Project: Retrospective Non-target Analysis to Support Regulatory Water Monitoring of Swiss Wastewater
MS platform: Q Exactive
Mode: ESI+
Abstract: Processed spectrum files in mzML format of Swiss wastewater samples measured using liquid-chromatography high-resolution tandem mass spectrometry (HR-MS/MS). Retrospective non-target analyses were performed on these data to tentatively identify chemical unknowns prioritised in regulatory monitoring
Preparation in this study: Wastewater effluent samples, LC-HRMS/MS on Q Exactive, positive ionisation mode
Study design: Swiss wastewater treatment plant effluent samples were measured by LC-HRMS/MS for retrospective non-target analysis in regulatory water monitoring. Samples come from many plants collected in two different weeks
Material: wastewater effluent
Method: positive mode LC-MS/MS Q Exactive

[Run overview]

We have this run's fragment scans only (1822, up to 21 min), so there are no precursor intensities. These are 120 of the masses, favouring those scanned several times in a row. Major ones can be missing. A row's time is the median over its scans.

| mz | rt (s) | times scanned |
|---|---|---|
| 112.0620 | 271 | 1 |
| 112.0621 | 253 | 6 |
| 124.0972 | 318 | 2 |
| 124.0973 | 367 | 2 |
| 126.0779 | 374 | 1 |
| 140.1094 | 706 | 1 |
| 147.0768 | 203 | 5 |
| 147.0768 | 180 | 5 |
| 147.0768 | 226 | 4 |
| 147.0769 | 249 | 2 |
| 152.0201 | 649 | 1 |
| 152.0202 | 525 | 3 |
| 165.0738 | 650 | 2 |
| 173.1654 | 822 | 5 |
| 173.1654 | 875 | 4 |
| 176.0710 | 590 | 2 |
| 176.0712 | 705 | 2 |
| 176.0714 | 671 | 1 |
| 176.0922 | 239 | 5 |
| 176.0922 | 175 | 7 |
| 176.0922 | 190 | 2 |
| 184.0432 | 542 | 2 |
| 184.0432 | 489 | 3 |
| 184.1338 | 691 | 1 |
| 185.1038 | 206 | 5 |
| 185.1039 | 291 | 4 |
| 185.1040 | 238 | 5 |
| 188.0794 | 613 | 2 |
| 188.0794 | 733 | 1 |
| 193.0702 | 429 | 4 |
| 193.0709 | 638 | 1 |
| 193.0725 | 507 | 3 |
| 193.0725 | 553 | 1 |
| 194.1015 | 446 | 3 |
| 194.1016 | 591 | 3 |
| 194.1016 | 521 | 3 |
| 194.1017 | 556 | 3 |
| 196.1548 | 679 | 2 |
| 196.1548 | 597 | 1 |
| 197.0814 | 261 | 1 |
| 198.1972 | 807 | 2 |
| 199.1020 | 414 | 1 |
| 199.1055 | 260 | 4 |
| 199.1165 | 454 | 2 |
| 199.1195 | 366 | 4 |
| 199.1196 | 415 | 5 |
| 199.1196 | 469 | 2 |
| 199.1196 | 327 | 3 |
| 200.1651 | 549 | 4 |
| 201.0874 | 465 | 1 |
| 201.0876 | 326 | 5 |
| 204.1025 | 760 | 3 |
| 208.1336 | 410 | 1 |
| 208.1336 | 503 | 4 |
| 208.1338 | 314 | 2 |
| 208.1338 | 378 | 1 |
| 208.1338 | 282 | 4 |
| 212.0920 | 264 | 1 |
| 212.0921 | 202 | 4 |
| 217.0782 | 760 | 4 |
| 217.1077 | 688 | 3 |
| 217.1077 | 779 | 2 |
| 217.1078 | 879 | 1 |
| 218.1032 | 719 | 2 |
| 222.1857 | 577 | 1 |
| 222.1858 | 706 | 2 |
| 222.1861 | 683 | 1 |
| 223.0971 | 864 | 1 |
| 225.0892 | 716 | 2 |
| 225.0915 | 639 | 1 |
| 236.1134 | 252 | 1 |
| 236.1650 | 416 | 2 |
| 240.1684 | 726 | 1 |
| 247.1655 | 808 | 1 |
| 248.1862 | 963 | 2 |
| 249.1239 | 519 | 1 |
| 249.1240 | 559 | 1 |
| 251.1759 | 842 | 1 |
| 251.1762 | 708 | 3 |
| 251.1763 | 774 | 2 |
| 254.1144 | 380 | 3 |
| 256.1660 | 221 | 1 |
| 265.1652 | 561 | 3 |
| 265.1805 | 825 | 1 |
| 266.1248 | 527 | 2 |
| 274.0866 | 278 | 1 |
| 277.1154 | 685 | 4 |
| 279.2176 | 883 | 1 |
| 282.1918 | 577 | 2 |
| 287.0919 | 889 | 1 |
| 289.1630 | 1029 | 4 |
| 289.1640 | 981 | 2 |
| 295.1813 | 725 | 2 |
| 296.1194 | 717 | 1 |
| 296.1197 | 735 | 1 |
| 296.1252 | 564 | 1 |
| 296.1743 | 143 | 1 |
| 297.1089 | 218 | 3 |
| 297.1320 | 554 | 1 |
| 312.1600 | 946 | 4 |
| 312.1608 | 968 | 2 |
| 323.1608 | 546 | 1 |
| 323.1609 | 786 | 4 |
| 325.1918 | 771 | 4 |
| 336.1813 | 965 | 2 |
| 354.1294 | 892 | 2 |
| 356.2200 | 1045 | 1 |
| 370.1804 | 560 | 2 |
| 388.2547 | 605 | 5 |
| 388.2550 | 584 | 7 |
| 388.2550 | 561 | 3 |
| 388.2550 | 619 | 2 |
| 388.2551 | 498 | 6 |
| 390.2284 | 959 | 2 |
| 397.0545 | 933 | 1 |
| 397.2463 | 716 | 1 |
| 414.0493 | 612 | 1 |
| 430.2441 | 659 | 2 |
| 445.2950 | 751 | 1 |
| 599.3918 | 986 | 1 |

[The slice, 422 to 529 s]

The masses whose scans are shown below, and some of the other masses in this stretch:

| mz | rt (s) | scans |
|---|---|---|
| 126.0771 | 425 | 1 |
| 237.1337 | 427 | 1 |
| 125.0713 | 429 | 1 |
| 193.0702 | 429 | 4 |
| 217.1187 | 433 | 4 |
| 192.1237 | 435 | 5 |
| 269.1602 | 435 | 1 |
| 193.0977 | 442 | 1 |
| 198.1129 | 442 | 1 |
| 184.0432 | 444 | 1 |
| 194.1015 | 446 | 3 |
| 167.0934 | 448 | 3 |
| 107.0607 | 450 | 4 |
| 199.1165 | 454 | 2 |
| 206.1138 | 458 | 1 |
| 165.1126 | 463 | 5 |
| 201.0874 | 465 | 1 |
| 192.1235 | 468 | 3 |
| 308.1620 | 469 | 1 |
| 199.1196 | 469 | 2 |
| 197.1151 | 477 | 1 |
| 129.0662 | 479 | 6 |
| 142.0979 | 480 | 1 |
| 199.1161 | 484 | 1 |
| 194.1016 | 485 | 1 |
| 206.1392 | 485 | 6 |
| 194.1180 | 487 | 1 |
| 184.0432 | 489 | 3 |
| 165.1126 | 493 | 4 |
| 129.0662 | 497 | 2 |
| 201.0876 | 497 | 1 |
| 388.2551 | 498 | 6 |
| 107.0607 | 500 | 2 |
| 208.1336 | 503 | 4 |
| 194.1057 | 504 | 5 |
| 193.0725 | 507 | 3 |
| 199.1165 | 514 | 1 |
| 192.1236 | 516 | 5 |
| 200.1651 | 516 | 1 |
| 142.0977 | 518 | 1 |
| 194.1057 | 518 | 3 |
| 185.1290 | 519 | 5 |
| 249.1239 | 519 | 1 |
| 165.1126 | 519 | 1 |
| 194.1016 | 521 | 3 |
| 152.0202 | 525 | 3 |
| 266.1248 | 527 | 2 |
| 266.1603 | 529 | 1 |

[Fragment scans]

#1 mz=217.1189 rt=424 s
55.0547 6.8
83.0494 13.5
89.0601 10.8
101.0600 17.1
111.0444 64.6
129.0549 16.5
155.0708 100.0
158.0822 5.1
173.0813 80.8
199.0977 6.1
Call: Tentative composition C9H17N2O4+. This spectrum alone may not be enough to confirm it. Confidence 0.81.
Peak formulas, by exact mass:
- 55.0547 C4H7+ loss of C5H10N2O4
- 83.0494 C5H7O+ loss of C4H10N2O3
- 89.0601 C4H9O2+ loss of C5H8N2O2
- 101.0600 C5H9O2+ loss of C4H8N2O2
- 111.0444 C6H7O2+ loss of C3H10N2O2
- 129.0549 C6H9O3+ loss of C3H8N2O
- 155.0708 C8H11O3+ loss of CH6N2O
- 158.0822 C7H12NO3+ loss of C2H5NO
- 173.0813 C8H13O4+ loss of CH4N2
Possible structures for C9H16N2O4 [M+H]+ (probability):
- 45% prolylthreonine, CC(O)C(NC(=O)C1CCCN1)C(=O)O
- 55% none of these

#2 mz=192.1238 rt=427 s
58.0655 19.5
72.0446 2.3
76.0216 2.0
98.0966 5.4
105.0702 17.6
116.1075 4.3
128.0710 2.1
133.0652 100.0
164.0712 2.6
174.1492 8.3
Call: Tentative composition C8H18NO4+. This spectrum alone may not be enough to confirm it.

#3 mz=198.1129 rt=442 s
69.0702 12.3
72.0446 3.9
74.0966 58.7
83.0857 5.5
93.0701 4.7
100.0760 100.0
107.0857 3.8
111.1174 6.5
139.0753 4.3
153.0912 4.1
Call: Composition C10H16NO3+; not identified further. Confidence 1.00.
Peak formulas, by exact mass:
- 69.0702 C5H9+ loss of C5H7NO3
- 83.0857 C6H11+ loss of C4H5NO3
- 93.0701 C7H9+ loss of C3H7NO3
- 111.1174 C8H15+ loss of C2HNO3
- 139.0753 C8H11O2+ loss of C2H5NO
- 153.0912 C9H13O2+ loss of CH3NO

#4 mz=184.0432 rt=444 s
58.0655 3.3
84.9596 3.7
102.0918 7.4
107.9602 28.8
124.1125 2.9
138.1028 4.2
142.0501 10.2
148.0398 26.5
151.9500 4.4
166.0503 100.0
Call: No formula scored well. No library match.

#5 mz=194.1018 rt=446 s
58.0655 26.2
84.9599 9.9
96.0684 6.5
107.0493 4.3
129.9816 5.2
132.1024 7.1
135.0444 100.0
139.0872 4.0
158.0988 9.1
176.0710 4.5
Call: By mass alone: 132.1024 C6H14NO2+, 58.0655 C3H8N+. No formula scored well. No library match.

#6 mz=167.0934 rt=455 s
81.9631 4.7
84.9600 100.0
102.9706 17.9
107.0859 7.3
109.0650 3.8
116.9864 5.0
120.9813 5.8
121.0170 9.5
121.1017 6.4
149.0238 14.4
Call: By mass alone: 121.1017 C9H13+, 107.0859 C8H11+. No formula scored well. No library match.

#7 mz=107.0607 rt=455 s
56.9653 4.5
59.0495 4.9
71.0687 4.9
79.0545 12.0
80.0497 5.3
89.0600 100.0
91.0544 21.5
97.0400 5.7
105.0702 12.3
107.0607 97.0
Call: By mass alone: 80.0497 C5H6N+, 79.0545 C6H7+. No formula scored well. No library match.

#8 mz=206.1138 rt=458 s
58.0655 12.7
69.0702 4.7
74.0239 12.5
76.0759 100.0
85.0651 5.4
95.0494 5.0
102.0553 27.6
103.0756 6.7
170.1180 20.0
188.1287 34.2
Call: Tentative composition C7H16N3O4+. Confidence 0.85.
Peak formulas, by exact mass:
- 58.0655 C3H8N+ loss of C4H8N2O4
- 69.0702 C5H9+ loss of C2H7N3O4
- 74.0239 C2H4NO2+ loss of C5H12N2O2
- 76.0759 C3H10NO+ loss of C4H6N2O3
- 85.0651 C5H9O+ loss of C2H7N3O3
- 95.0494 C6H7O+
- 102.0553 C4H8NO2+ loss of C3H8N2O2
- 103.0756 C5H11O2+ loss of C2H5N3O2

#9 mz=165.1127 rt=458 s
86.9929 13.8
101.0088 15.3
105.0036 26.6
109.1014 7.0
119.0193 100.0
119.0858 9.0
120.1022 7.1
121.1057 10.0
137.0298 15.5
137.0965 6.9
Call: Tentative composition C7H17O4+. This spectrum alone may not be enough to confirm it. Some main peaks are unassigned, so the spectrum may be mixed.

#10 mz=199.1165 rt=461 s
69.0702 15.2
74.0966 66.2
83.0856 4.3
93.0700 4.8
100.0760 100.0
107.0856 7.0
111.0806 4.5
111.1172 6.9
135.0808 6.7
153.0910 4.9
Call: By mass alone: 111.1172 C8H15+, 107.0856 C8H11+, 100.0760 C5H10NO+, 74.0966 C4H12N+, 69.0702 C5H9+. No formula scored well. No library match.

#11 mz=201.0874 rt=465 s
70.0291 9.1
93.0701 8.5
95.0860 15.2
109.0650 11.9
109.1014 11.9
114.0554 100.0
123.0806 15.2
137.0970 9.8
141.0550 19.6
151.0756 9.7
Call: C8H13N2O4+; most likely C8H12N2O4 as [M+H]+. No structure assigned. Confidence 0.75.
Peak formulas, by exact mass:
- 70.0291 C3H4NO+ loss of C5H9NO3
- 93.0701 C7H9+ loss of CH4N2O4
- 95.0860 C7H11+ loss of CH2N2O4
- 109.0650 C7H9O+ loss of CH4N2O3
- 114.0554 C5H8NO2+ loss of C3H5NO2
- 141.0550 C7H9O3+ loss of CH4N2O

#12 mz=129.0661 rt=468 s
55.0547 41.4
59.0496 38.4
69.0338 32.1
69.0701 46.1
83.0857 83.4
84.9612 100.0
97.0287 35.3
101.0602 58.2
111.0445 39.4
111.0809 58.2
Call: Composition C5H9N2O2+; not identified further.

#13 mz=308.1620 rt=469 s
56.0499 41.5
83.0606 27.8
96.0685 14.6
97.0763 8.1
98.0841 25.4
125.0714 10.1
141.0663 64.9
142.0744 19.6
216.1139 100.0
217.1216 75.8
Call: By mass alone: 141.0663 C6H9N2O2+, 125.0714 C6H9N2O+, 97.0763 C5H9N2+, 83.0606 C4H7N2+, 56.0499 C3H6N+. Tentative formulas, best first: C15H22N3O4+ 0.22. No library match.

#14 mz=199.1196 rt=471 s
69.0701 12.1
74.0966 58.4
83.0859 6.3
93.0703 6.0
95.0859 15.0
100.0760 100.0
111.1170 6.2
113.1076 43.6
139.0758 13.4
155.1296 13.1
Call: C8H15N4O2+; most likely C8H14N4O2 as [M+H]+. No structure assigned. Confidence 0.89.
Peak formulas, by exact mass:
- 69.0701 C5H9+ loss of C3H6N4O2
- 74.0966 C4H12N+ loss of C4H3N3O2
- 83.0859 C6H11+ loss of C2H4N4O2
- 100.0760 C5H10NO+ loss of C3H5N3O
- 113.1076 C6H13N2+ loss of C2H2N2O2
- 155.1296 C7H15N4+ loss of CO2

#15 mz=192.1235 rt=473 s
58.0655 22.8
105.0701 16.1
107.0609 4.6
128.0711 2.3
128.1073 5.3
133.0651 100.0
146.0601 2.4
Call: Tentative composition C8H18NO4+. This spectrum alone may not be enough to confirm it.

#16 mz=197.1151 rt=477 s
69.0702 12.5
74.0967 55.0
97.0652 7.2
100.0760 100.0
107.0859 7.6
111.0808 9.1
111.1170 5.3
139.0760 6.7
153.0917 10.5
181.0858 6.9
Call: Tentative composition C7H13N6O+. This spectrum alone may not be enough to confirm it. Confidence 0.64.
Peak formulas, by exact mass:
- 74.0967 C4H12N+ loss of C3HN5O

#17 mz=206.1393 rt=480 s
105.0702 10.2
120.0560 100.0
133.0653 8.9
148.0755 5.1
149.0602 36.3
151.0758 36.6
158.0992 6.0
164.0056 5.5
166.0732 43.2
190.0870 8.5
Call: By mass alone: 120.0560 C6H6N3+. No formula scored well. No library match.

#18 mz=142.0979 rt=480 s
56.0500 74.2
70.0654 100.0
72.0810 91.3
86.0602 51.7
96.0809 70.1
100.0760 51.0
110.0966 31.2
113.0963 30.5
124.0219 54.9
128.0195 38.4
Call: C6H12N3O+; most likely C6H11N3O as [M+H]+. No structure assigned.

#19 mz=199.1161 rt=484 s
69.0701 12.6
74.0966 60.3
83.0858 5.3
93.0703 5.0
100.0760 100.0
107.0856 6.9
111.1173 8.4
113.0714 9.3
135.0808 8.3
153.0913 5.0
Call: By mass alone: 111.1173 C8H15+, 107.0856 C8H11+, 100.0760 C5H10NO+, 83.0858 C6H11+, 74.0966 C4H12N+, 69.0701 C5H9+. No formula scored well. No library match.

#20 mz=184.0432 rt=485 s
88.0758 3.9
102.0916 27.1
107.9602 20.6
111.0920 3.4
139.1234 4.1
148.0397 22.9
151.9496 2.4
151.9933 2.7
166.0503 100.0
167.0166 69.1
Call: Losses from the precursor: NH3 to 167.0166. No formula scored well. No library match.

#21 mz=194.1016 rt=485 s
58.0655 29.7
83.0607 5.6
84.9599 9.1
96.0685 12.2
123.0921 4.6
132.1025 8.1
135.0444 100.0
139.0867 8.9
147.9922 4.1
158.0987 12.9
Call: By mass alone: 132.1025 C6H14NO2+, 83.0607 C4H7N2+, 58.0655 C3H8N+. No formula scored well. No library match.

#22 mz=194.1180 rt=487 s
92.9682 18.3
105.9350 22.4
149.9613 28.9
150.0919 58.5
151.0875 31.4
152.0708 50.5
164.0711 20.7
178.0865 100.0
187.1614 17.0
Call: C11H16NO2+; most likely C11H15NO2 as [M+H]+. No structure assigned. Confidence 0.85.
Peak formulas, by exact mass:
- 150.0919 C9H12NO+ loss of C2H4O
- 152.0708 C8H10NO2+ loss of C3H6
- 164.0711 C9H10NO2+ loss of C2H6
- 178.0865 C10H12NO2+ loss of CH4
Possible structures for C11H15NO2 [M+H]+ (probability):
- 8% 6,6-dimethyl-2,3-dihydrocyclohepta[b][1,4]dioxin-9-amine, CC1(C)C=CC(N)=C2OCCOC2=C1
- 4% 4,5-dimethoxy-2-[(E)-prop-1-enyl]aniline, CC=Cc1cc(OC)c(OC)cc1N
- 88% none of these

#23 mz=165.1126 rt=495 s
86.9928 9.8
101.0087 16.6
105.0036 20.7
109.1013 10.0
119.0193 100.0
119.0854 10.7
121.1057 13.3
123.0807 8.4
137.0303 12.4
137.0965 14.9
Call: Tentative composition C7H17O4+. This spectrum alone may not be enough to confirm it. Some main peaks are unassigned, so the spectrum may be mixed.

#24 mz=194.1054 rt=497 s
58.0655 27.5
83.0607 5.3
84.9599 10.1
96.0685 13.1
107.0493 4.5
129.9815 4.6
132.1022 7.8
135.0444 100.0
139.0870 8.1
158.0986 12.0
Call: By mass alone: 139.0870 C7H11N2O+, 83.0607 C4H7N2+, 58.0655 C3H8N+. No formula scored well. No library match.

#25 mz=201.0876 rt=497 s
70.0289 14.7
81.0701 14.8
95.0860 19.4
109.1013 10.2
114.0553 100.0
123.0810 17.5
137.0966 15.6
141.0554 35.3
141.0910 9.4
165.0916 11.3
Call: C8H13N2O4+; most likely C8H12N2O4 as [M+H]+. No structure assigned. Confidence 0.76.
Peak formulas, by exact mass:
- 70.0289 C3H4NO+ loss of C5H9NO3
- 81.0701 C6H9+ loss of C2H4N2O4
- 95.0860 C7H11+ loss of CH2N2O4
- 114.0553 C5H8NO2+ loss of C3H5NO2
- 141.0554 C7H9O3+ loss of CH4N2O

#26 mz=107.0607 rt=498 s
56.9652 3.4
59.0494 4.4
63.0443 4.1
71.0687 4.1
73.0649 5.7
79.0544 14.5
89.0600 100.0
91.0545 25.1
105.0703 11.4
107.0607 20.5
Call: Tentative composition C6H7N2+. This spectrum alone may not be enough to confirm it. Some main peaks are unassigned, so the spectrum may be mixed.

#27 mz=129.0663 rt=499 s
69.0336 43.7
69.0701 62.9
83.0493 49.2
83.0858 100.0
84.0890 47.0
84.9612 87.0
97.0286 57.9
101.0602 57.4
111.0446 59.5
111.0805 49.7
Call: Composition C5H9N2O2+; not identified further.

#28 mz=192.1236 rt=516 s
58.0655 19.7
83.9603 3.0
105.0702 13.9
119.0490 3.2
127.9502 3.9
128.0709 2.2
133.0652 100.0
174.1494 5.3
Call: Tentative composition C8H18NO4+. This spectrum alone may not be enough to confirm it.

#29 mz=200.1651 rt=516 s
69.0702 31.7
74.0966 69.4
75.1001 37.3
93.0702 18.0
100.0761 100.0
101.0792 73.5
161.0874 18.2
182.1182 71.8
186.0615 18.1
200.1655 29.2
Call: C11H22NO2+; most likely C11H21NO2 as [M+H]+. No structure assigned.

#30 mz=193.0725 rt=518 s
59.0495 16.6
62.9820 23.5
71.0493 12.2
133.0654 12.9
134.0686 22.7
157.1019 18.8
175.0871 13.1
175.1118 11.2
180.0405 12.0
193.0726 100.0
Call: Tentative composition C8H9N4O2+. A better scan would help confirm this.

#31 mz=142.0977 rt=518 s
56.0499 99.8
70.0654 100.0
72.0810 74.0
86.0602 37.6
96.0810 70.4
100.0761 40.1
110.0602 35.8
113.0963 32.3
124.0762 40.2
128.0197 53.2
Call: C6H12N3O+; most likely C6H11N3O as [M+H]+. No structure assigned.

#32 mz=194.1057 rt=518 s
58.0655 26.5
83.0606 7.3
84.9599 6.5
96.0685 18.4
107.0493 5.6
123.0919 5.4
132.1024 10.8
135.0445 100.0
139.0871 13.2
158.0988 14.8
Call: By mass alone: 139.0871 C7H11N2O+, 123.0919 C7H11N2+, 83.0606 C4H7N2+, 58.0655 C3H8N+. No formula scored well. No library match.

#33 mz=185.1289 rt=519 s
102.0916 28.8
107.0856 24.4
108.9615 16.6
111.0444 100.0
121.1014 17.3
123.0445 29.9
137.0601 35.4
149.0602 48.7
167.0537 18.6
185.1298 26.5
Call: Tentative composition C9H17N2O2+. Confidence 0.89.
Peak formulas, by exact mass:
- 102.0916 C5H12NO+ loss of C4H5NO
- 107.0856 C8H11+ loss of CH6N2O2
- 111.0444 C6H7O2+ loss of C3H10N2
- 185.1298 C9H17N2O2+ (precursor)

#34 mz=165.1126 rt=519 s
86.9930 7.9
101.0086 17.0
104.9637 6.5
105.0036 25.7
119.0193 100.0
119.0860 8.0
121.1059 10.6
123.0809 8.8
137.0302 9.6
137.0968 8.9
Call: No formula scored well. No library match.

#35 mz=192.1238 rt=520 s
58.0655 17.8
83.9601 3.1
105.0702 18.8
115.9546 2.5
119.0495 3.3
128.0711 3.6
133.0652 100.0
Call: Tentative composition C8H18NO4+. This spectrum alone may not be enough to confirm it.

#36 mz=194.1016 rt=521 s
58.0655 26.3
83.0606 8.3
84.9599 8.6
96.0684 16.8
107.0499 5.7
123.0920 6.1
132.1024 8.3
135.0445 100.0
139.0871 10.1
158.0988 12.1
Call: By mass alone: 132.1024 C6H14NO2+, 83.0606 C4H7N2+, 58.0655 C3H8N+. No formula scored well. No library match.

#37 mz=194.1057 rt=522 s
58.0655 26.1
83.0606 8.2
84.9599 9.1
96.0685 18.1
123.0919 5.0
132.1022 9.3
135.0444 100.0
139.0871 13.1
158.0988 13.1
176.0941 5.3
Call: By mass alone: 139.0871 C7H11N2O+, 83.0606 C4H7N2+, 58.0655 C3H8N+. No formula scored well. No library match.

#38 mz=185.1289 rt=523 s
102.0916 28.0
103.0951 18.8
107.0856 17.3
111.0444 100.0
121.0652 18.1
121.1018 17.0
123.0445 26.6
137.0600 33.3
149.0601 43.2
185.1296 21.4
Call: Tentative composition C9H17N2O2+. Confidence 0.89.
Peak formulas, by exact mass:
- 102.0916 C5H12NO+ loss of C4H5NO
- 107.0856 C8H11+ loss of CH6N2O2
- 111.0444 C6H7O2+ loss of C3H10N2
- 121.0652 C8H9O+
- 185.1296 C9H17N2O2+ (precursor)

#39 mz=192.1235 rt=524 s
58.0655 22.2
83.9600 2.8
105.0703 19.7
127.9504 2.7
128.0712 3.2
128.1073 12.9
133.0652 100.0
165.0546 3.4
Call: Tentative composition C8H18NO4+. This spectrum alone may not be enough to confirm it.

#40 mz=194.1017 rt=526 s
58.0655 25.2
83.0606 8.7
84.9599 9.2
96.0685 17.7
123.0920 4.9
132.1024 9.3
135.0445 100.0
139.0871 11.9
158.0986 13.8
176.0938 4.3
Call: By mass alone: 132.1024 C6H14NO2+, 83.0606 C4H7N2+, 58.0655 C3H8N+. No formula scored well. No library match.

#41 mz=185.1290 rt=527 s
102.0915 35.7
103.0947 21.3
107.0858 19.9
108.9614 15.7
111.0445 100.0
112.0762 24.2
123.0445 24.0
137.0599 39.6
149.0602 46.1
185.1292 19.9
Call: Tentative composition C9H17N2O2+. Confidence 0.89.
Peak formulas, by exact mass:
- 102.0915 C5H12NO+ loss of C4H5NO
- 107.0858 C8H11+ loss of CH6N2O2
- 111.0445 C6H7O2+ loss of C3H10N2
- 112.0762 C6H10NO+ loss of C3H7NO
- 185.1292 C9H17N2O2+ (precursor)

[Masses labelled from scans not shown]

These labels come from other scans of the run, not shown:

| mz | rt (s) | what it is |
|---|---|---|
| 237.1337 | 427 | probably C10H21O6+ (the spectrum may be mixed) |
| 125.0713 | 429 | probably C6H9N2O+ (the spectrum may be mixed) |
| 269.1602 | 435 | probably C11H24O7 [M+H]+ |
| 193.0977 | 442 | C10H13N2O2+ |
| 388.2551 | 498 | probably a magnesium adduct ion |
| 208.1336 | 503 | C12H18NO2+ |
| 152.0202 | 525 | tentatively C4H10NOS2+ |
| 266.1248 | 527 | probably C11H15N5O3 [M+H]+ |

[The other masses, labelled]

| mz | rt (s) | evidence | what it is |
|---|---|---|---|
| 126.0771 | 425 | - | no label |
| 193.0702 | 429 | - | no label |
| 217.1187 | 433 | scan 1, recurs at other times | tentatively C9H17N2O4+ (perhaps background, or a peak's tail) |
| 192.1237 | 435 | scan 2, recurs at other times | tentatively C8H18NO4+ (perhaps background, or a peak's tail) |
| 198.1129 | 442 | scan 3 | C10H16NO3+ |
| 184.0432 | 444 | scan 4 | no label |
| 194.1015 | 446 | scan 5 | no label |
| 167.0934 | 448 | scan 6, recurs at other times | no label (perhaps background, or a peak's tail) |
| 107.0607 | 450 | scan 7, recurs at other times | no label (perhaps background, or a peak's tail) |
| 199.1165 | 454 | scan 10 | no label |
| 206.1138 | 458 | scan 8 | tentatively C7H16N3O4+ |
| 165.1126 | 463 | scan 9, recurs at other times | tentatively C7H17O4+ (the spectrum may be mixed) (perhaps background, or a peak's tail) |
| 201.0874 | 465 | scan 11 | probably C8H12N2O4 [M+H]+ |
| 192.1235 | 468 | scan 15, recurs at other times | tentatively C8H18NO4+ (perhaps background, or a peak's tail) |
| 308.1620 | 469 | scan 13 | no label |
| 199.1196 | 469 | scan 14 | probably C8H14N4O2 [M+H]+ |
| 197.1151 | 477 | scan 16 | tentatively C7H13N6O+ |
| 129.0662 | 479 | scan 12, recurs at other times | probably C5H9N2O2+ (perhaps background, or a peak's tail) |
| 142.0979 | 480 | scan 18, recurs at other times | probably C6H11N3O [M+H]+ (perhaps background, or a peak's tail) |
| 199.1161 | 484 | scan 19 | no label |
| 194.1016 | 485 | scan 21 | no label |
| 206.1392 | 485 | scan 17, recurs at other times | no label (perhaps background, or a peak's tail) |
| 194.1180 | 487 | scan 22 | probably C11H15NO2 [M+H]+ |
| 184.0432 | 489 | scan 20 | no label |
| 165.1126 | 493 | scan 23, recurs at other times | tentatively C7H17O4+ (the spectrum may be mixed) (perhaps background, or a peak's tail) |
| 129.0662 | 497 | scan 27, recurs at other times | probably C5H9N2O2+ (perhaps background, or a peak's tail) |
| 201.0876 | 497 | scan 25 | probably C8H12N2O4 [M+H]+ |
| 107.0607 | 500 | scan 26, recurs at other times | tentatively C6H7N2+ (the spectrum may be mixed) (perhaps background, or a peak's tail) |
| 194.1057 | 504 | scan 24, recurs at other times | no label (perhaps background, or a peak's tail) |
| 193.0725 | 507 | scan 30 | tentatively C8H9N4O2+ |
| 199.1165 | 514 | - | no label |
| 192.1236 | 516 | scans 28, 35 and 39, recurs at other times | tentatively C8H18NO4+ (perhaps background, or a peak's tail) |
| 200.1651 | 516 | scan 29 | probably C11H21NO2 [M+H]+ |
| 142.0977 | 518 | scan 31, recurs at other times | probably C6H11N3O [M+H]+ (perhaps background, or a peak's tail) |
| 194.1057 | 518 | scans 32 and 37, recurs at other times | no label (perhaps background, or a peak's tail) |
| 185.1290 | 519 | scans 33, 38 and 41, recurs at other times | tentatively C9H17N2O2+ (perhaps background, or a peak's tail) |
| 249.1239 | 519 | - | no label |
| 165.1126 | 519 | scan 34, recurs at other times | no label (perhaps background, or a peak's tail) |
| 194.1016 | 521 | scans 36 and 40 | no label |
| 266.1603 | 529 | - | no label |